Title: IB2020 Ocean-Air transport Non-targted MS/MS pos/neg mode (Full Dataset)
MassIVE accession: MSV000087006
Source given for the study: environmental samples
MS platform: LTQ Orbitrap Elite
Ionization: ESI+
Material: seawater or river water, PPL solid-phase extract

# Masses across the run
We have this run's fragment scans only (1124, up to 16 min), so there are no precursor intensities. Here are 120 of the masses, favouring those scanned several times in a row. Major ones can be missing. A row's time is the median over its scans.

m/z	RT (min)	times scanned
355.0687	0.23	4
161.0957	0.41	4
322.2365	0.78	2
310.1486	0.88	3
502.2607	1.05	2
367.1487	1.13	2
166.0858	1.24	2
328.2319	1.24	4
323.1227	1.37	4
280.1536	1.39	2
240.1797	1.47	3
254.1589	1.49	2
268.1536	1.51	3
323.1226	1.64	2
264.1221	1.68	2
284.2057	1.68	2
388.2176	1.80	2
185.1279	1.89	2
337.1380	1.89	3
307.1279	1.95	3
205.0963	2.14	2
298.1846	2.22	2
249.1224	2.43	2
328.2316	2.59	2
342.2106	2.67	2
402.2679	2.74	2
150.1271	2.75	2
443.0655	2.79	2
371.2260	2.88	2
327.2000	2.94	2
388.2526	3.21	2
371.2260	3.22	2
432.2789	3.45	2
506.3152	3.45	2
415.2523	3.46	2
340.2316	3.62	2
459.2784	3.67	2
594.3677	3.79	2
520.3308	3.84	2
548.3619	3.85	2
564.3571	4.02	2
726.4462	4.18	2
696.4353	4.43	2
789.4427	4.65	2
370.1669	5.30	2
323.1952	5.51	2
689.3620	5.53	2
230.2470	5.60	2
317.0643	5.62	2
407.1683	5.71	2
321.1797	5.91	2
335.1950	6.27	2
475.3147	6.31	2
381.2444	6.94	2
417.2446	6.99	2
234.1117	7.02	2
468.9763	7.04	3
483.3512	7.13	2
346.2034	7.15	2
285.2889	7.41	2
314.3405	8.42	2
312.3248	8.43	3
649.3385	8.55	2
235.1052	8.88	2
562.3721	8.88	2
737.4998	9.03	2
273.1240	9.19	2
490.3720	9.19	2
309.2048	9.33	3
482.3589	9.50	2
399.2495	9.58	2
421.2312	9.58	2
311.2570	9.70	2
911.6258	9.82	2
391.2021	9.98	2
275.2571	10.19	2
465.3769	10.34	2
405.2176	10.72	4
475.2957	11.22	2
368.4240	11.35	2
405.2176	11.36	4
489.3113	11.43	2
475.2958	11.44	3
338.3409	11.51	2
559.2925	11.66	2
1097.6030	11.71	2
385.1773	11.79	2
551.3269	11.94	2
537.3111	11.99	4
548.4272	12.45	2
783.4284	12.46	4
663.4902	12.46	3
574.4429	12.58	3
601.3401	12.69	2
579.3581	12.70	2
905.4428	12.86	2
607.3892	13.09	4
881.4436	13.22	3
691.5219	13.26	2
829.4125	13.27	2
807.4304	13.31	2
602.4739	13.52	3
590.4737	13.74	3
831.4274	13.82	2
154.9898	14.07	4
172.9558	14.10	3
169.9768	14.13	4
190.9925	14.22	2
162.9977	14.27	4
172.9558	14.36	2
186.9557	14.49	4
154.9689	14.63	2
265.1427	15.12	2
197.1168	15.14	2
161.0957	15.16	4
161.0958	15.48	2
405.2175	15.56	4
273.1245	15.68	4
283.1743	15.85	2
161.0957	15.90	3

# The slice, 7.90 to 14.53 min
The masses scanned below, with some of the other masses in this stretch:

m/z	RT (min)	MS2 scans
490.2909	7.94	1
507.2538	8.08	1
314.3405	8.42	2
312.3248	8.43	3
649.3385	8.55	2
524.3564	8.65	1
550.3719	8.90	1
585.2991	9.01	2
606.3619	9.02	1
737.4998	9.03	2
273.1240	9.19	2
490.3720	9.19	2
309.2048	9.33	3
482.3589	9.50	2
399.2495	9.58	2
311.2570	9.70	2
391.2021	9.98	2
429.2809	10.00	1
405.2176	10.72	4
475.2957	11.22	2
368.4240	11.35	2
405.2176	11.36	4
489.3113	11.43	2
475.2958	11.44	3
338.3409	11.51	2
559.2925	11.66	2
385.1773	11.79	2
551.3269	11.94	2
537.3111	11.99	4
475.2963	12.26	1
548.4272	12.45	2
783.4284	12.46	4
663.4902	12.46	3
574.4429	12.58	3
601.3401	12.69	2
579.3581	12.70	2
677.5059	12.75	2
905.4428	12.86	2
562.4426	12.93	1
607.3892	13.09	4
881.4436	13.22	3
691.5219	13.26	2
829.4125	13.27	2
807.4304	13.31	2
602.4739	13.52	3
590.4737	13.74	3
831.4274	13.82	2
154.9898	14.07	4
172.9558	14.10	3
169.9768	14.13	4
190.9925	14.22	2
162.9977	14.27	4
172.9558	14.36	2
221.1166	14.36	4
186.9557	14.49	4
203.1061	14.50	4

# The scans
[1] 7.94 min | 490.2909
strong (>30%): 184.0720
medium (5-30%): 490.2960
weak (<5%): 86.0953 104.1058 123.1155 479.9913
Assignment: Likely the lipid LPC 16:3 (C24H44NO7P, [M+H]+).
Peaks: 184.0720 C5H15NO4P+

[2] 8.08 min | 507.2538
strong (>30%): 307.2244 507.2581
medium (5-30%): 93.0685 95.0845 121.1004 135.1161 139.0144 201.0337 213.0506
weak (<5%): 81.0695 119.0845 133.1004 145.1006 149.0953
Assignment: Low-mass fragments fit 149.0953 C10H13O+, 145.1006 C11H13+, 135.1161 C10H15+, 133.1004 C10H13+, 121.1004 C9H13+, 119.0845 C9H11+, 95.0845 C7H11+, 81.0695 C6H9+.

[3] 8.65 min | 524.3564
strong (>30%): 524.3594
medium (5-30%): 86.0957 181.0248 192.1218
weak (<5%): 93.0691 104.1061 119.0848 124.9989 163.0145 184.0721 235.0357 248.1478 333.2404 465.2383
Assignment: Low-mass fragments fit 119.0848 C9H11+, 104.1061 C5H14NO+, 93.0691 C7H9+, 86.0957 C5H12N+. Often a marker: 104.1061 (choline); isomers are possible.

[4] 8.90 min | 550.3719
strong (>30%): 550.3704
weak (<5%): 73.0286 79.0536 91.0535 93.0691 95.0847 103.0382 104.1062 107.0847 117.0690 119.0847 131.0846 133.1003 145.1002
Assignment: Best ion formula, uncertain: C31H52NO7+.
Peaks: 550.3704 precursor; 145.1002 C11H13+; 133.1003 C10H13+; 131.0846 C10H11+; 119.0847 C9H11+; 117.0690 C9H9+; 107.0847 C8H11+; 104.1062 C5H14NO+; 103.0382 C4H7O3+; 95.0847 C7H11+; 93.0691 C7H9+; 91.0535 C7H7+; 79.0536 C6H7+; 73.0286 C3H5O2+

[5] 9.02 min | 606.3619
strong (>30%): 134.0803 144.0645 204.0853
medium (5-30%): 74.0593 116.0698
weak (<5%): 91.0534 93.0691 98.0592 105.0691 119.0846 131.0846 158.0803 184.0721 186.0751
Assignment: Ranked ion formulas (unconfirmed): C33H52NO9+, score 0.82. Low-mass fragments fit 144.0645 C6H10NO3+, 134.0803 C5H12NO3+, 116.0698 C5H10NO2+, 74.0593 C3H8NO+.

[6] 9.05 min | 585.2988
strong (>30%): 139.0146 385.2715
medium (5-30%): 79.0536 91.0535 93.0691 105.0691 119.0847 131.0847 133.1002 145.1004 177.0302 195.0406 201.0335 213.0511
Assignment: Low-mass fragments fit 145.1004 C11H13+, 133.1002 C10H13+, 131.0847 C10H11+, 119.0847 C9H11+, 105.0691 C8H9+, 93.0691 C7H9+, 91.0535 C7H7+, 79.0536 C6H7+.

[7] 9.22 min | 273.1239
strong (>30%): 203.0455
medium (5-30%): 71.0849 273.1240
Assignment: Best ion formula, uncertain: C15H22KO2+. This ion alone may not settle the call.
Peaks: 273.1240 precursor; 203.0455 C10H12KO2+ (C5H10 lost); 71.0849 C5H11+

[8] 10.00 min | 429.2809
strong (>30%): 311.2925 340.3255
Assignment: Composition C21H42NaO7+; not identified further. This ion alone may not settle the call.

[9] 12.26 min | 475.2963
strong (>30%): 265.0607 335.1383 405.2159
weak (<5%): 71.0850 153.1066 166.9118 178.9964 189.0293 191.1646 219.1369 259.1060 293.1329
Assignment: Best ion formula, uncertain: C28H44O4P+. Likely class: Organic phosphoric acids and derivatives.
Peaks: 405.2159 C23H34O4P+ (C5H10 lost); 335.1383 C18H24O4P+; 265.0607 C13H14O4P+; 71.0850 C5H11+

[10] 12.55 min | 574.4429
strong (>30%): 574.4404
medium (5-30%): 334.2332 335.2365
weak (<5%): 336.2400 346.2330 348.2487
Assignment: C33H61NNaO5+; most likely C33H61NO5 as [M+Na]+. No structure assigned. Likely class: Carboxylic acids and derivatives.
Ranked candidates for C33H61NO5 [M+Na]+: CC(C)CCCCCCCC=CCCC(=O)OC(CCCCCCCCCCC(C)C)CC(=O)NCC(=O)O 0.24; 2-[8-[(Z)-pentadec-9-enoyl]oxyhexadecanoylamino]acetic acid, CCCCCC=CCCCCCCCC(=O)OC(CCCCCCCC)CCCCCCC(=O)NCC(=O)O 0.13; something else 0.63
Peaks: 574.4404 precursor; 348.2487 C19H35NNaO3+; 334.2332 C18H33NNaO3+

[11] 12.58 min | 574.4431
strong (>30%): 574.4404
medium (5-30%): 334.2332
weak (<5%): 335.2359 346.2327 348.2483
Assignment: C33H61NNaO5+; most likely C33H61NO5 as [M+Na]+. No structure assigned. Likely class: Carboxylic acids and derivatives.
Ranked candidates for C33H61NO5 [M+Na]+: CC(C)CCCCCCCC=CCCC(=O)OC(CCCCCCCCCCC(C)C)CC(=O)NCC(=O)O 0.24; 2-[8-[(Z)-pentadec-9-enoyl]oxyhexadecanoylamino]acetic acid, CCCCCC=CCCCCCCCC(=O)OC(CCCCCCCC)CCCCCCC(=O)NCC(=O)O 0.13; something else 0.63
Peaks: 574.4404 precursor; 348.2483 C19H35NNaO3+; 346.2327 C19H33NNaO3+; 334.2332 C18H33NNaO3+

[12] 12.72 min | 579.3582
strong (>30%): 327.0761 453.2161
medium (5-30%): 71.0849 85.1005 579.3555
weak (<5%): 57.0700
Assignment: C36H52O4P+; most likely C36H51O4P as [M+H]+. No structure assigned.
Ranked candidates for C36H51O4P [M+H]+: bis(4-nonylphenyl) phenyl phosphate, CCCCCCCCCc1ccc(OP(=O)(Oc2ccccc2)Oc2ccc(CCCCCCCCC)cc2)cc1 0.05; bis(2-nonylphenyl) phenyl phosphate, CCCCCCCCCc1ccccc1OP(=O)(Oc1ccccc1)Oc1ccccc1CCCCCCCCC 0.05; something else 0.90
Peaks: 579.3555 precursor; 453.2161 C27H34O4P+; 327.0761 C18H16O4P+; 85.1005 C6H13+; 71.0849 C5H11+

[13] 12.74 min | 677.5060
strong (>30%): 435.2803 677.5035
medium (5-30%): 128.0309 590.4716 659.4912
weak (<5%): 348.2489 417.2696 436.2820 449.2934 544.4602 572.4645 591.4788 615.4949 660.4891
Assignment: C37H70N2NaO7+; most likely C37H70N2O7 as [M+Na]+. No structure assigned. Likely class: Carboxylic acids and derivatives.
Ranked candidates for C37H70N2O7 [M+Na]+: CC(C)CCCCCCCCCCCC(=O)OC(CCCCCCCCCCCC(C)C)CC(=O)NCC(=O)NC(CO)C(=O)O 0.48; NAGlySer 15:0/17:0, CCCCCCCCCCCCCCC(=O)OC(CCCCCCCC)CCCCCCCC(=O)NCC(=O)NC(CO)C(=O)O 0.07; CCCC(C)CCCCCCCCCC(CC(=O)NCC(=O)NC(CO)C(=O)O)OC(=O)CCCCCCCCCCCC(C)C 0.05; something else 0.40
Peaks: 677.5035 precursor; 659.4912 C37H68N2NaO6+ (H2O lost); 590.4716 C34H65NNaO5+ (C3H5NO2 lost); 572.4645 C36H62NO4+; 435.2803 C22H40N2NaO5+; 417.2696 C22H38N2NaO4+; 348.2489 C19H35NNaO3+; 128.0309 C3H7NNaO3+

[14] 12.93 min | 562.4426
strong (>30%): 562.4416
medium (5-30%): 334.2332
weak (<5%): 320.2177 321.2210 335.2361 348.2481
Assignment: C32H61NNaO5+; most likely C32H61NO5 as [M+Na]+. No structure assigned. Likely class: Carboxylic acids and derivatives.
Ranked candidates for C32H61NO5 [M+Na]+: 2-(8-tetradecanoyloxyhexadecanoylamino)acetic acid, CCCCCCCCCCCCCC(=O)OC(CCCCCCCC)CCCCCCC(=O)NCC(=O)O 0.14; CC(C)CCCCCCCCCCC(=O)OC(CCCCCCCCCCC(C)C)CC(=O)NCC(=O)O 0.07; CCCCCCCCCCCCCC(=O)OC(CCCCCCCCCCCCC)CC(=O)NCC(=O)O (in silico) 0.06; something else 0.73
Peaks: 562.4416 precursor; 348.2481 C19H35NNaO3+; 334.2332 C18H33NNaO3+; 320.2177 C17H31NNaO3+

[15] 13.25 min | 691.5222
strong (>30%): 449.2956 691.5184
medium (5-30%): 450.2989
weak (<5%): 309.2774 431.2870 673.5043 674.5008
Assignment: C38H72N2NaO7+; most likely C38H72N2O7 as [M+Na]+. No structure assigned.
Ranked candidates for C38H72N2O7 [M+Na]+: CC(C)CCCCCCCCCCCC(=O)OC(CCCCCCCCCCCC(C)C)CC(=O)NCCC(=O)NC(CO)C(=O)O 0.10; COC(=O)C(CO)NC(=O)CNC(=O)CC(CCCCCCCCCCCC(C)C)OC(=O)CCCCCCCCCCCC(C)C (in silico) 0.10; CC(C)CCCCCCCCCCCC(=O)OC(CCCCCCCCCCCC(C)C)CC(=O)NCC(=O)NC(C(=O)O)C(C)O 0.04; CC(C)CCCCCCCCCCCCC(CC(=O)NCC(=O)NC(CO)C(=O)O)OC(=O)CCCCCCCCCCCC(C)C (in silico) 0.03; something else 0.73
Peaks: 691.5184 precursor; 449.2956 C23H42N2NaO5+

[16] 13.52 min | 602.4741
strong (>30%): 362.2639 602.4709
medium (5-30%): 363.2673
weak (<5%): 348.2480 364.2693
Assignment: C35H65NNaO5+; most likely C35H65NO5 as [M+Na]+. No structure assigned.
Ranked candidates for C35H65NO5 [M+Na]+: COC(=O)CNC(=O)CC(CCCCCCCCCCCC(C)C)OC(=O)CCC=CCCCCCCCC(C)C 0.13; 2-[9-[(Z)-pentadec-9-enoyl]oxyoctadecanoylamino]acetic acid, CCCCCC=CCCCCCCCC(=O)OC(CCCCCCCCC)CCCCCCCC(=O)NCC(=O)O 0.12; CC(C)CCCCCCCC=CCCC(=O)OC(CCCCCCCCCCCCC(C)C)CC(=O)NCC(=O)O (in silico) 0.07; something else 0.68
Peaks: 602.4709 precursor; 362.2639 C20H37NNaO3+

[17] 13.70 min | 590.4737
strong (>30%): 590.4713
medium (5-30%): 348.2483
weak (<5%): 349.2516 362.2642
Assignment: C34H65NNaO5+; most likely C34H65NO5 as [M+Na]+. No structure assigned. Likely class: Carboxylic acids and derivatives.
Peaks: 590.4713 precursor; 362.2642 C20H37NNaO3+; 348.2483 C19H35NNaO3+

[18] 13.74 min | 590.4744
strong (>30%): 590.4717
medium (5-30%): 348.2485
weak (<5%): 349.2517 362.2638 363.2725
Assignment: C34H65NNaO5+; most likely C34H65NO5 as [M+Na]+. No structure assigned. Likely class: Carboxylic acids and derivatives.
Peaks: 590.4717 precursor; 362.2638 C20H37NNaO3+; 348.2485 C19H35NNaO3+

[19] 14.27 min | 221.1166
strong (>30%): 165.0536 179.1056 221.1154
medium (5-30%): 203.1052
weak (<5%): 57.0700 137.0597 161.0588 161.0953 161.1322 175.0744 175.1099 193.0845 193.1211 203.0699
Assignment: Composition C13H17O3+; not identified further.
Peaks: 221.1154 precursor; 203.1052 C13H15O2+ (H2O lost); 193.1211 C12H17O2+ (CO lost); 179.1056 C11H15O2+ (C2H2O lost); 175.1099 C12H15O+ (CH2O2 lost); 165.0536 C9H9O3+ (C4H8 lost); 161.0953 C11H13O+ (C2H4O2 lost); 161.0588 C10H9O2+ (C3H8O lost); 137.0597 C8H9O2+ (C5H8O lost)

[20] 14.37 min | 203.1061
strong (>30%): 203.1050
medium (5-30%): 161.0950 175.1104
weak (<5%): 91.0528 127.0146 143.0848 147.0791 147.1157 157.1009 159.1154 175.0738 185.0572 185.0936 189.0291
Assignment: Composition C13H15O2+; not identified further.
Peaks: 203.1050 precursor; 175.1104 C12H15O+ (CO lost); 175.0738 C11H11O2+ (C2H4 lost); 161.0950 C11H13O+ (C2H2O lost); 157.1009 C12H13+ (CH2O2 lost); 147.0791 C10H11O+ (C3H4O lost)

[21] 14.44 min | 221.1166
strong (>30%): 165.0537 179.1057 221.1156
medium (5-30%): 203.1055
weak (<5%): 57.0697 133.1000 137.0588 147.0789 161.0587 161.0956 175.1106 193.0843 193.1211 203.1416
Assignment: Composition C13H17O3+; not identified further.
Peaks: 221.1156 precursor; 203.1055 C13H15O2+ (H2O lost); 193.1211 C12H17O2+ (CO lost); 179.1057 C11H15O2+ (C2H2O lost); 175.1106 C12H15O+ (CH2O2 lost); 165.0537 C9H9O3+ (C4H8 lost); 161.0956 C11H13O+ (C2H4O2 lost); 147.0789 C10H11O+ (C3H6O2 lost)

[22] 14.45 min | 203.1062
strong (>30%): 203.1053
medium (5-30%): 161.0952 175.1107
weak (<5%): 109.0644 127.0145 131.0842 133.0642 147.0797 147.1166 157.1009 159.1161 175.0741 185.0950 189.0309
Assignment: Composition C13H15O2+; not identified further.
Peaks: 203.1053 precursor; 185.0950 C13H13O+ (H2O lost); 175.1107 C12H15O+ (CO lost); 175.0741 C11H11O2+ (C2H4 lost); 161.0952 C11H13O+ (C2H2O lost); 157.1009 C12H13+ (CH2O2 lost)

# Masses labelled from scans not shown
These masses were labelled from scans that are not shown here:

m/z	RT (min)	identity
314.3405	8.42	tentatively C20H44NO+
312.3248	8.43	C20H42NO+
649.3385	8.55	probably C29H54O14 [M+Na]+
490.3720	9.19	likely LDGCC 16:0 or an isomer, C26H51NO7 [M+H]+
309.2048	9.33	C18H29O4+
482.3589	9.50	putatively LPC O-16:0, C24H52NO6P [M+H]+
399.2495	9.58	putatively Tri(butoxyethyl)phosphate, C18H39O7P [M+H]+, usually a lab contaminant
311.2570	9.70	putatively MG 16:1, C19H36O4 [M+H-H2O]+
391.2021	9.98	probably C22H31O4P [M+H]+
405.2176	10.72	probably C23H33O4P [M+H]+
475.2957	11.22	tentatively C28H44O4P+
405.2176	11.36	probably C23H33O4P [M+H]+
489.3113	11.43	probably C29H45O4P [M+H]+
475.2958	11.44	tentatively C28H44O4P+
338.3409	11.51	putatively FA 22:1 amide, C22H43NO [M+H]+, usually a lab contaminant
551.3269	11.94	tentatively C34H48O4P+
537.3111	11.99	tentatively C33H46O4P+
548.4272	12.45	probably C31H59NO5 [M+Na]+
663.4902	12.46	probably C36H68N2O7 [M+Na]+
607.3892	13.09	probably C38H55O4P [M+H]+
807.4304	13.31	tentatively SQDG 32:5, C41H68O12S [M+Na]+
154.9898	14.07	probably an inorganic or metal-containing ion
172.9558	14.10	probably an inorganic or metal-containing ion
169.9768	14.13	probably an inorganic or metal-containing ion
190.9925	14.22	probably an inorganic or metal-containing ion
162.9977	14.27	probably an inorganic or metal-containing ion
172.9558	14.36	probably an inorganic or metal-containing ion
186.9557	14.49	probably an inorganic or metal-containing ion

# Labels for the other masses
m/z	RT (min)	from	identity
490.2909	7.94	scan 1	likely LPC 16:3, C24H44NO7P [M+H]+
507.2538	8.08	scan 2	unassigned
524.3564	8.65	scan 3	unassigned
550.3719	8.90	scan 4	tentatively C31H52NO7+
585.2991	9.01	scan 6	unassigned
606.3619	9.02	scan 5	unassigned
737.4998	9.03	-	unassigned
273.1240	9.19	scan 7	tentatively C15H22KO2+
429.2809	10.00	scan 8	probably C21H42NaO7+
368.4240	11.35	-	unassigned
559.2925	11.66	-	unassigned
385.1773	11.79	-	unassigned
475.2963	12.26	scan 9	tentatively C28H44O4P+
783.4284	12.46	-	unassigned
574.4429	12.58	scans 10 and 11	probably C33H61NO5 [M+Na]+
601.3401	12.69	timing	probably [M+Na]+ of the molecule that gives 579.3581 (C36H51O4P)
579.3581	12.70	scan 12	probably C36H51O4P [M+H]+
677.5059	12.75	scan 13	probably C37H70N2O7 [M+Na]+
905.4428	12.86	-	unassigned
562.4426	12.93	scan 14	probably C32H61NO5 [M+Na]+
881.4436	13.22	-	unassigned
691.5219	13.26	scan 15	probably C38H72N2O7 [M+Na]+
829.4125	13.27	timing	probably [M+2Na-H]+ of the molecule that gives 807.4304 (tentatively SQDG 32:5)
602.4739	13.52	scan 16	probably C35H65NO5 [M+Na]+
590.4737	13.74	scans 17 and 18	probably C34H65NO5 [M+Na]+
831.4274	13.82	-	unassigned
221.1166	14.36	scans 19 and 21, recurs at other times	C13H17O3+ (perhaps background, or a peak's tail)
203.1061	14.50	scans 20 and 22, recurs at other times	C13H15O2+ (perhaps background, or a peak's tail)

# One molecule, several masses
- At 12.70 min, 2 masses probably come from one molecule, C36H51O4P: 579.3581 [M+H]+ and 601.3401 [M+Na]+.
- At 13.31 min, 2 masses probably come from one molecule, tentatively SQDG 32:5 (C41H68O12S): 807.4304 [M+Na]+ and 829.4125 [M+2Na-H]+.